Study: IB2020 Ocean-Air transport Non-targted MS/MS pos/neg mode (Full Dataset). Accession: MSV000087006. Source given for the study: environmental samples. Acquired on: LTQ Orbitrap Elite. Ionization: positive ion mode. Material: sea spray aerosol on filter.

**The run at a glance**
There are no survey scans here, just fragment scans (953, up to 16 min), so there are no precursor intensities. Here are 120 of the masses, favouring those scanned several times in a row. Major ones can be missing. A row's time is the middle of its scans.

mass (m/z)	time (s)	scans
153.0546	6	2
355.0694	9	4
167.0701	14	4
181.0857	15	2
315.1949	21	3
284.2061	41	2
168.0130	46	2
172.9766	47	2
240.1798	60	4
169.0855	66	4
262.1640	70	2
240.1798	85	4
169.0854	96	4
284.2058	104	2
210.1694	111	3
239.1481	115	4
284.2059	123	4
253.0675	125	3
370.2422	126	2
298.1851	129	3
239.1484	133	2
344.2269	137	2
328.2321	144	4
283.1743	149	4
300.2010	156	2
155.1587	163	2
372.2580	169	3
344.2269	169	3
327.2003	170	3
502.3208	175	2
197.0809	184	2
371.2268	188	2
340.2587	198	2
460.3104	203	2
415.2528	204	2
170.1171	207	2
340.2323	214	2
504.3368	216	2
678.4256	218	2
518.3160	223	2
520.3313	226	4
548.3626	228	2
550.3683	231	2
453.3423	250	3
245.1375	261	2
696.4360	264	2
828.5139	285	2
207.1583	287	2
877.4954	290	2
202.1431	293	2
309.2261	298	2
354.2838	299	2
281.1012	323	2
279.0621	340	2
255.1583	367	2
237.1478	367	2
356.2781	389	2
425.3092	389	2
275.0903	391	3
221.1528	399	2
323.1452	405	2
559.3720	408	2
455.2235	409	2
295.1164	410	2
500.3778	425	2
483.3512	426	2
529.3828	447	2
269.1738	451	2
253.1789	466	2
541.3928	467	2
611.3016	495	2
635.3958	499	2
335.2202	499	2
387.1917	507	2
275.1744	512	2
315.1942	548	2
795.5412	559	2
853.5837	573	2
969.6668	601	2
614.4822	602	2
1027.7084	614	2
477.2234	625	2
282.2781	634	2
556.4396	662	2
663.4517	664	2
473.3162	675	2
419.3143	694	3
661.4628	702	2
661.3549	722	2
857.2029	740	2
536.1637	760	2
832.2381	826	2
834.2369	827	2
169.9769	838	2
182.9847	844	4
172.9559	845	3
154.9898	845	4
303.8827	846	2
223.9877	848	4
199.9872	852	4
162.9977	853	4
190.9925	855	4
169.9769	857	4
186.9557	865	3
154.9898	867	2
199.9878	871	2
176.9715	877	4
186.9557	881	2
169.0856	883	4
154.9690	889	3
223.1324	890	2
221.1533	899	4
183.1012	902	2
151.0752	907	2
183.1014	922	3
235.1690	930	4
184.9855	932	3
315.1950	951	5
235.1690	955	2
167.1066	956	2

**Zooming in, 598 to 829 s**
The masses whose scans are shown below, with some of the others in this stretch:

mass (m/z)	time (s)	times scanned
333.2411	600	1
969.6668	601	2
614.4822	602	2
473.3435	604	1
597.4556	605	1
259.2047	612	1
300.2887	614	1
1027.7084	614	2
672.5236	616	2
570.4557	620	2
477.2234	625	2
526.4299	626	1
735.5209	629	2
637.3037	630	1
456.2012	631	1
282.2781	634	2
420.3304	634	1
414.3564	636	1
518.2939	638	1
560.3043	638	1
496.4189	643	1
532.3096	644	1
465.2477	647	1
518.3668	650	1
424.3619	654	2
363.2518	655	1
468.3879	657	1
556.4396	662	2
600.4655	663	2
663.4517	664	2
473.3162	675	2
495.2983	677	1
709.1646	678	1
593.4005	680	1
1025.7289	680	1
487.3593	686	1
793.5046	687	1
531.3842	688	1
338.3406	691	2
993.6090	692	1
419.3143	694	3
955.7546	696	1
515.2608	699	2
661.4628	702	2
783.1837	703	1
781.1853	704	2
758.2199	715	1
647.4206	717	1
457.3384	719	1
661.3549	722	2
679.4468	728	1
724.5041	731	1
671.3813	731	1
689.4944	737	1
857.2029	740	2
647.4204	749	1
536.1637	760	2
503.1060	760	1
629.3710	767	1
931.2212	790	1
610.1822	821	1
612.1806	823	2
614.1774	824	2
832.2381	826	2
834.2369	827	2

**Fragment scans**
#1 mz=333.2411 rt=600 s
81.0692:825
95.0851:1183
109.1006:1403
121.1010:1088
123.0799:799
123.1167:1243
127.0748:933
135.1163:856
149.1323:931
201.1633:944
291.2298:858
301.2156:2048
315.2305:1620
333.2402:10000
The ion is C21H33O3+. Confidence 1.00.
Peak assignments: 81.0692 C6H9+ | 95.0851 C7H11+ | 109.1006 C8H13+ | 121.1010 C9H13+ | 123.0799 C8H11O+ | 123.1167 C9H15+ | 127.0748 C7H11O2+ | 135.1163 C10H15+ | 149.1323 C11H17+ | 201.1633 C15H21+ | 291.2298 C19H31O2+ loss of C2H2O | 301.2156 C20H29O2+ loss of CH4O | 315.2305 C21H31O2+ loss of H2O | 333.2402 C21H33O3+ precursor

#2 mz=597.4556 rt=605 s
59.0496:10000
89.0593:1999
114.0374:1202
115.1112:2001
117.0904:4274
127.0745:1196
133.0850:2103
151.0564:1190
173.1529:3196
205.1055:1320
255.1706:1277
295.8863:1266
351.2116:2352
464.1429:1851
The ion is C31H65O10+. Confidence 0.92. Likely class: Organooxygen compounds.
Peak assignments: 59.0496 C3H7O+ | 89.0593 C4H9O2+ | 115.1112 C7H15O+ | 117.0904 C6H13O2+ | 127.0745 C7H11O2+ | 133.0850 C6H13O3+ | 173.1529 C10H21O2+ | 205.1055 C9H17O5+
Possible structures for C31H64O10 [M+H]+ (probability): CCCCOC(C)COC(C)COC(C)COC(C)COC(C)COC(C)COC(C)COC(C)COC(C)CO 16% | CCCCOCC(C)OCC(C)OCC(C)OCC(C)OCC(C)OCC(C)OCC(C)OCC(C)OCC(C)O 14% | COCCOCC(C)OCC(C)OCC(C)OCC(C)OCC(C)OCC(C)OCC(C)OCC(C)OCC(C)C 6% | something else 64%

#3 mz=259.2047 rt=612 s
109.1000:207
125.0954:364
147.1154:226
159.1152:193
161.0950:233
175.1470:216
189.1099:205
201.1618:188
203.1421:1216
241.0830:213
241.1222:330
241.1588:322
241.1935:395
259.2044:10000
Ion formula probably C18H27O+. May be an in-source fragment. Confidence 0.88.
Peak assignments: 109.1000 C8H13+ | 125.0954 C8H13O+ | 147.1154 C11H15+ | 159.1152 C12H15+ | 161.0950 C11H13O+ loss of C7H14 | 175.1470 C13H19+ loss of C5H8O | 203.1421 C14H19O+ loss of C4H8 | 241.1935 C18H25+ loss of H2O | 259.2044 C18H27O+ precursor

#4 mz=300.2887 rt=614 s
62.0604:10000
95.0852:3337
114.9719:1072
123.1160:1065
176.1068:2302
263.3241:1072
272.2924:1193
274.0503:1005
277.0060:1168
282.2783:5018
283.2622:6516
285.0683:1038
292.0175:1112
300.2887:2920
Lipid: NAE 16:0 (C18H37NO2, [M+H]+). The spectrum gives chain length, not branching or attachment site.
Peak assignments: 62.0604 C2H8NO+ | 95.0852 C7H11+ | 123.1160 C9H15+ | 282.2783 C18H36NO+ loss of H2O | 283.2622 C18H35O2+ loss of NH3 | 300.2887 C18H38NO2+ precursor

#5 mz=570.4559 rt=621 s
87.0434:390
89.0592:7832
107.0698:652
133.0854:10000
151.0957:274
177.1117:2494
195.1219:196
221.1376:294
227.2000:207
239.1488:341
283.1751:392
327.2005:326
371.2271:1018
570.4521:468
Ion C29H64NO9+, likely [M+NH4]+ of C29H60O9; structure open. Confidence 0.95. Likely class: Organooxygen compounds.
Peak assignments: 89.0592 C4H9O2+ | 107.0698 C4H11O3+ | 133.0854 C6H13O3+ | 177.1117 C8H17O4+ | 371.2271 C16H35O9+ | 570.4521 C29H64NO9+ precursor
Possible structures for C29H60O9 [M+NH4]+ (probability): CCCCCCCCCCCC(C)OCCOCCOCCOCCOCCOCCOCCOCCO 26% | CCCCCCCCCCCCCOCCOCCOCCOCCOCCOCCOCCOCCO 14% | CCCCCCCCCCC(CC)OCCOCCOCCOCCOCCOCCOCCOCCO (in silico) 4% | CCCCCCC(CCCCCC)OCCOCCOCCOCCOCCOCCOCCOCCO (in silico) 3% | something else 53%

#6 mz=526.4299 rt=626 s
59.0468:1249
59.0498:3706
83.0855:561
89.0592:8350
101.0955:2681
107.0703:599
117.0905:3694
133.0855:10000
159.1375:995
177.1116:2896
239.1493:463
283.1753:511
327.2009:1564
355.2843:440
Ion C27H60NO8+, likely [M+NH4]+ of C27H56O8; structure open. Confidence 0.92. Likely class: Organooxygen compounds.
Peak assignments: 59.0498 C3H7O+ | 83.0855 C6H11+ | 101.0955 C6H13O+ | 107.0703 C4H11O3+ | 117.0905 C6H13O2+ | 159.1375 C9H19O2+ | 327.2009 C14H31O8+

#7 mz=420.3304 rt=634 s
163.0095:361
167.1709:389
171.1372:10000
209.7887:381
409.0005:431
The ion is C22H46NO6+. Confidence 0.94.
Peak assignments: 171.1372 C10H19O2+

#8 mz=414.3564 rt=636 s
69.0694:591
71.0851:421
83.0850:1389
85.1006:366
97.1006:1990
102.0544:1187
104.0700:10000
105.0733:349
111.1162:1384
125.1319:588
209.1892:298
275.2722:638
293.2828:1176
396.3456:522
The ion is C24H48NO4+. Confidence 1.00. Likely class: Carboxylic acids and derivatives.
Peak assignments: 69.0694 C5H9+ | 71.0851 C5H11+ | 83.0850 C6H11+ | 97.1006 C7H13+ | 102.0544 C4H8NO2+ | 104.0700 C4H10NO2+ | 111.1162 C8H15+ | 125.1319 C9H17+ | 293.2828 C20H37O+ | 396.3456 C24H46NO3+ loss of H2O

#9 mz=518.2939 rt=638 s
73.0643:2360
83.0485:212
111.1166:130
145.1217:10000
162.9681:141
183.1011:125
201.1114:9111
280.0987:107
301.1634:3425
Ion formula probably C25H44NO10+. Confidence 0.65.
Peak assignments: 73.0643 C4H9O+ | 145.1217 C8H17O2+ | 201.1114 C10H17O4+ | 301.1634 C15H25O6+
Possible structures for C25H40O10 [M+NH4]+ (probability): CC(C)C1OC(=O)C(C(C)C)OC(=O)C(C(C)C)OC(=O)C(C(C)C)OC(=O)C(C(C)C)OC1=O (in silico) 16% | something else 84%

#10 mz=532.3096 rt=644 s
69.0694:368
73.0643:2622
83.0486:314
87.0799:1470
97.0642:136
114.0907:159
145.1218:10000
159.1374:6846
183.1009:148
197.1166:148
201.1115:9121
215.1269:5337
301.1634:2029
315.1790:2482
Ion formula probably C26H46NO10+. Confidence 0.82.
Peak assignments: 73.0643 C4H9O+ | 87.0799 C5H11O+ | 145.1218 C8H17O2+ | 159.1374 C9H19O2+ | 201.1115 C10H17O4+ | 215.1269 C11H19O4+ | 301.1634 C15H25O6+ | 315.1790 C16H27O6+

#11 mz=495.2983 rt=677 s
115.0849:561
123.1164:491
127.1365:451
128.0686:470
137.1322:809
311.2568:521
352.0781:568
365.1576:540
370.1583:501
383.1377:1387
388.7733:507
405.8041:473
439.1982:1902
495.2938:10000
Low-mass fragments fit 137.1322 C10H17+, 123.1164 C9H15+.

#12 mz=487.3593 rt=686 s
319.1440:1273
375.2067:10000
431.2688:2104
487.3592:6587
The ion is C25H52NaO7+. This ion alone may not settle the call. Some main peaks are unassigned, so the spectrum may be mixed.

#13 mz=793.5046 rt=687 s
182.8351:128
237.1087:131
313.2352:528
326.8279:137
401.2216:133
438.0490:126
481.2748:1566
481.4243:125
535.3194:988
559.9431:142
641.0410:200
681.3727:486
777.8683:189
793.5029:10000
Ion formula probably C42H74NaO12+. This ion alone may not settle the call. Confidence 0.73.
Peak assignments: 237.1087 C11H18NaO4+ | 313.2352 C18H33O4+ | 481.2748 C24H42NaO8+ | 481.4243 C30H57O4+ | 793.5029 C42H74NaO12+ precursor

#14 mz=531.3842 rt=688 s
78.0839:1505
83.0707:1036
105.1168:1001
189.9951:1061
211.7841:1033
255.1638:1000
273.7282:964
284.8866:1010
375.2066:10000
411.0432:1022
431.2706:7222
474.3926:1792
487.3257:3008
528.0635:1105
Ion formula probably C27H56NaO8+. This ion alone may not settle the call. Some main peaks are unassigned, so the spectrum may be mixed.

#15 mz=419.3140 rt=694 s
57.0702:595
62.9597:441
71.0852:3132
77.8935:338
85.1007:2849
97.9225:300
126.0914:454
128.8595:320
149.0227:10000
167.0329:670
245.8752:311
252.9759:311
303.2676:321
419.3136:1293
Candidate ion formulas, none certain: C26H43O4+, score 0.88. The first would be C26H42O4 as [M+H]+. If C26H43O4+: fragments: 167.0329 C8H7O4+, 149.0227 C8H5O3+, 85.1007 C6H13+, 71.0852 C5H11+, 57.0702 C4H9+.

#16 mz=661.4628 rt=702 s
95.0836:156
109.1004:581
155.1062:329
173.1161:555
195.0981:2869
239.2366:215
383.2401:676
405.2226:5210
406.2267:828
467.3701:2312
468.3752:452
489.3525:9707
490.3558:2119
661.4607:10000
Ion formula probably C37H66NaO8+.
Peak assignments: 109.1004 C8H13+ | 173.1161 C9H17O3+ | 195.0981 C9H16NaO3+ | 405.2226 C21H34NaO6+ | 489.3525 C28H50NaO5+ | 661.4607 C37H66NaO8+ precursor

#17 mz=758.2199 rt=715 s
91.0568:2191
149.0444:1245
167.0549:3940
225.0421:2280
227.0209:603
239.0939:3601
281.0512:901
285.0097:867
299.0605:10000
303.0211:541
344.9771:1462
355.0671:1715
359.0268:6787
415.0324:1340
Likely siloxane background ion. Confidence 0.95.

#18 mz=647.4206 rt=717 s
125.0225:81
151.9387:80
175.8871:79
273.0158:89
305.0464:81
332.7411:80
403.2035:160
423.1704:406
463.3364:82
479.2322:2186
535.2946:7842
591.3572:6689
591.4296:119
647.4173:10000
Losses from the precursor: C4H8 to 591.3572. Candidate ion formulas, none certain: C31H59N4O10+, score 0.12.

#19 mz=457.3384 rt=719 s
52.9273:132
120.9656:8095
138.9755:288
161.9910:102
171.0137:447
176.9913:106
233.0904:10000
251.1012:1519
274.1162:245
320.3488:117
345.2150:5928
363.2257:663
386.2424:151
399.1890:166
[M+Na]+ of C24H51O4P, probably Tris(2-ethylhexyl)phosphate, CCCCC(CC)COP(=O)(OCC(CC)CCCC)OCC(CC)CCCC. Confidence 0.85. Likely class: Organic phosphoric acids and derivatives.
Peak assignments: 233.0904 C8H19NaO4P+ | 345.2150 C16H35NaO4P+
Possible structures for C24H51O4P [M+Na]+ (probability): Tris(2-ethylhexyl)phosphate, CCCCC(CC)COP(=O)(OCC(CC)CCCC)OCC(CC)CCCC 85% | trioctyl phosphate, CCCCCCCCOP(=O)(OCCCCCCCC)OCCCCCCCC 5% | something else 10%

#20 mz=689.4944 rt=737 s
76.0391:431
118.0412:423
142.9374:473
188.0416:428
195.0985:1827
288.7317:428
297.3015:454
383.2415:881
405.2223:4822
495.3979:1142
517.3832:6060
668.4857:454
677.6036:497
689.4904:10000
Ion formula probably C39H70NaO8+.
Peak assignments: 195.0985 C9H16NaO3+ | 383.2415 C21H35O6+ | 405.2223 C21H34NaO6+ | 517.3832 C30H54NaO5+ | 689.4904 C39H70NaO8+ precursor

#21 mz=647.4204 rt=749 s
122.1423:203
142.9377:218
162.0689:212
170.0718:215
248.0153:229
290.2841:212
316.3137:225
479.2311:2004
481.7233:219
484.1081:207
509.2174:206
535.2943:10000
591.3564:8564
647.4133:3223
Losses from the precursor: C4H8 to 591.3564. Candidate ion formulas, none certain: C30H63O14+, score 0.13.

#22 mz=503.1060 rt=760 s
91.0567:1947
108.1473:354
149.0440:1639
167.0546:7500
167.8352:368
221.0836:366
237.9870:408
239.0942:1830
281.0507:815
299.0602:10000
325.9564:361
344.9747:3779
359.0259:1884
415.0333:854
Likely siloxane background ion. Confidence 0.95.

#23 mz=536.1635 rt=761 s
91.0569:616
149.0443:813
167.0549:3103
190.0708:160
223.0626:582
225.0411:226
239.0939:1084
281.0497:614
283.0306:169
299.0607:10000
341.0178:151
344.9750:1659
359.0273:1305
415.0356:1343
Likely siloxane background ion. Confidence 0.95.

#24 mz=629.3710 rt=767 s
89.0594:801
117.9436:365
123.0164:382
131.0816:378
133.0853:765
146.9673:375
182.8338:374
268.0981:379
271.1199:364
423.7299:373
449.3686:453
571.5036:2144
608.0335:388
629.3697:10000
Ion formula probably C38H55NaO4P+. This ion alone may not settle the call.

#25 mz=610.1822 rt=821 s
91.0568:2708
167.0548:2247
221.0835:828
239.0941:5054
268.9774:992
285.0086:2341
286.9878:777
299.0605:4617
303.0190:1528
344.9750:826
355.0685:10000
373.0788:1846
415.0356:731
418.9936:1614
Likely siloxane background ion. Confidence 0.95.

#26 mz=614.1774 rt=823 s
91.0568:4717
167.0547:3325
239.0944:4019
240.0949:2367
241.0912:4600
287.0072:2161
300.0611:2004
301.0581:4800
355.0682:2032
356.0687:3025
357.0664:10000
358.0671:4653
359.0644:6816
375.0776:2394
No confident match or formula.

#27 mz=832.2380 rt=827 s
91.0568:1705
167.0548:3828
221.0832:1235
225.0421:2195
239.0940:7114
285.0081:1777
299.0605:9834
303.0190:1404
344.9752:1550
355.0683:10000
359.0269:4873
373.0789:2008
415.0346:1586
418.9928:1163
Likely siloxane background ion. Confidence 0.95.

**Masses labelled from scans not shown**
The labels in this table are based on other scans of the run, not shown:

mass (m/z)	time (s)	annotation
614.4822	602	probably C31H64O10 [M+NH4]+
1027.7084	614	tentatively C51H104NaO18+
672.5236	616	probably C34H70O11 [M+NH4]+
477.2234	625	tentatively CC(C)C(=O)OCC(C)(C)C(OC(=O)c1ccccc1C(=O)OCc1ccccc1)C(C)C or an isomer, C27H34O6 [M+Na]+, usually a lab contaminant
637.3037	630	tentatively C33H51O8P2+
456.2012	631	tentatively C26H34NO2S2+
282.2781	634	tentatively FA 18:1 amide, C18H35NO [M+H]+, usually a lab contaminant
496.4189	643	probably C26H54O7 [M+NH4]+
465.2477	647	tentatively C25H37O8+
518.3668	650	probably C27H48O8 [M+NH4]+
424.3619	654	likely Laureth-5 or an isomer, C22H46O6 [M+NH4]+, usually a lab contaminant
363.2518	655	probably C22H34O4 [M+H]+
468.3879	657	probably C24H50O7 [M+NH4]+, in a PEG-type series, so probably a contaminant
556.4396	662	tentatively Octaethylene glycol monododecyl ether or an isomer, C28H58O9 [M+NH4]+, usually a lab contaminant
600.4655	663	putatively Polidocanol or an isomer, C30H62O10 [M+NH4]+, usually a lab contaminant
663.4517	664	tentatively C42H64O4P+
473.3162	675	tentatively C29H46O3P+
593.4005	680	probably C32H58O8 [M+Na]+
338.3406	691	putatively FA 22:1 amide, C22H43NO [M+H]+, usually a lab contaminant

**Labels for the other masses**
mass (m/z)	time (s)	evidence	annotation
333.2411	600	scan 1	C21H33O3+
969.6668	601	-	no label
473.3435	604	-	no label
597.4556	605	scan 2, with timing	probably [M+H]+ of the molecule that gives 614.4822 (C31H64O10)
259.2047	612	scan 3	tentatively C18H27O+
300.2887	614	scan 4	NAE 16:0, C18H37NO2 [M+H]+
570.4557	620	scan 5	probably C29H60O9 [M+NH4]+
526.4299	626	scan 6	probably C27H56O8 [M+NH4]+
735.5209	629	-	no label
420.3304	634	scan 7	C22H46NO6+
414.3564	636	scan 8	C24H48NO4+
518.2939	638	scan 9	tentatively C25H44NO10+
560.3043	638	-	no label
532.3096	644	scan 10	tentatively C26H46NO10+
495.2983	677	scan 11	no label
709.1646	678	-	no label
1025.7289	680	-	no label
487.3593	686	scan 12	probably C25H52NaO7+ (the spectrum may be mixed)
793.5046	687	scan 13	tentatively C42H74NaO12+
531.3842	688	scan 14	tentatively C27H56NaO8+ (the spectrum may be mixed)
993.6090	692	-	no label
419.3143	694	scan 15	no label
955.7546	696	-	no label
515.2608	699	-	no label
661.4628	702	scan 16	tentatively C37H66NaO8+
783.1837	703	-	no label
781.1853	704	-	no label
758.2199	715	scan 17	probably a siloxane background ion
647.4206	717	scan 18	no label
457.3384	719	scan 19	likely Tris(2-ethylhexyl)phosphate, C24H51O4P [M+Na]+, usually a lab contaminant
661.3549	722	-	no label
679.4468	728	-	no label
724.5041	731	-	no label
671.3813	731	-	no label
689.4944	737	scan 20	tentatively C39H70NaO8+
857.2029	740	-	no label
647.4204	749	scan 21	no label
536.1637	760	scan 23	probably a siloxane background ion
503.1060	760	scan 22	probably a siloxane background ion
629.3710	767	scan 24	tentatively C38H55NaO4P+
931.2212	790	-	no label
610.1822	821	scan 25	probably a siloxane background ion
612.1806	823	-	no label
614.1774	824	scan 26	no label
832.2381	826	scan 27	probably a siloxane background ion
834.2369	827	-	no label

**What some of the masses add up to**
- At 602 s, 2 masses probably come from one molecule, C31H64O10: 614.4822 [M+NH4]+ and 597.4556 [M+H]+.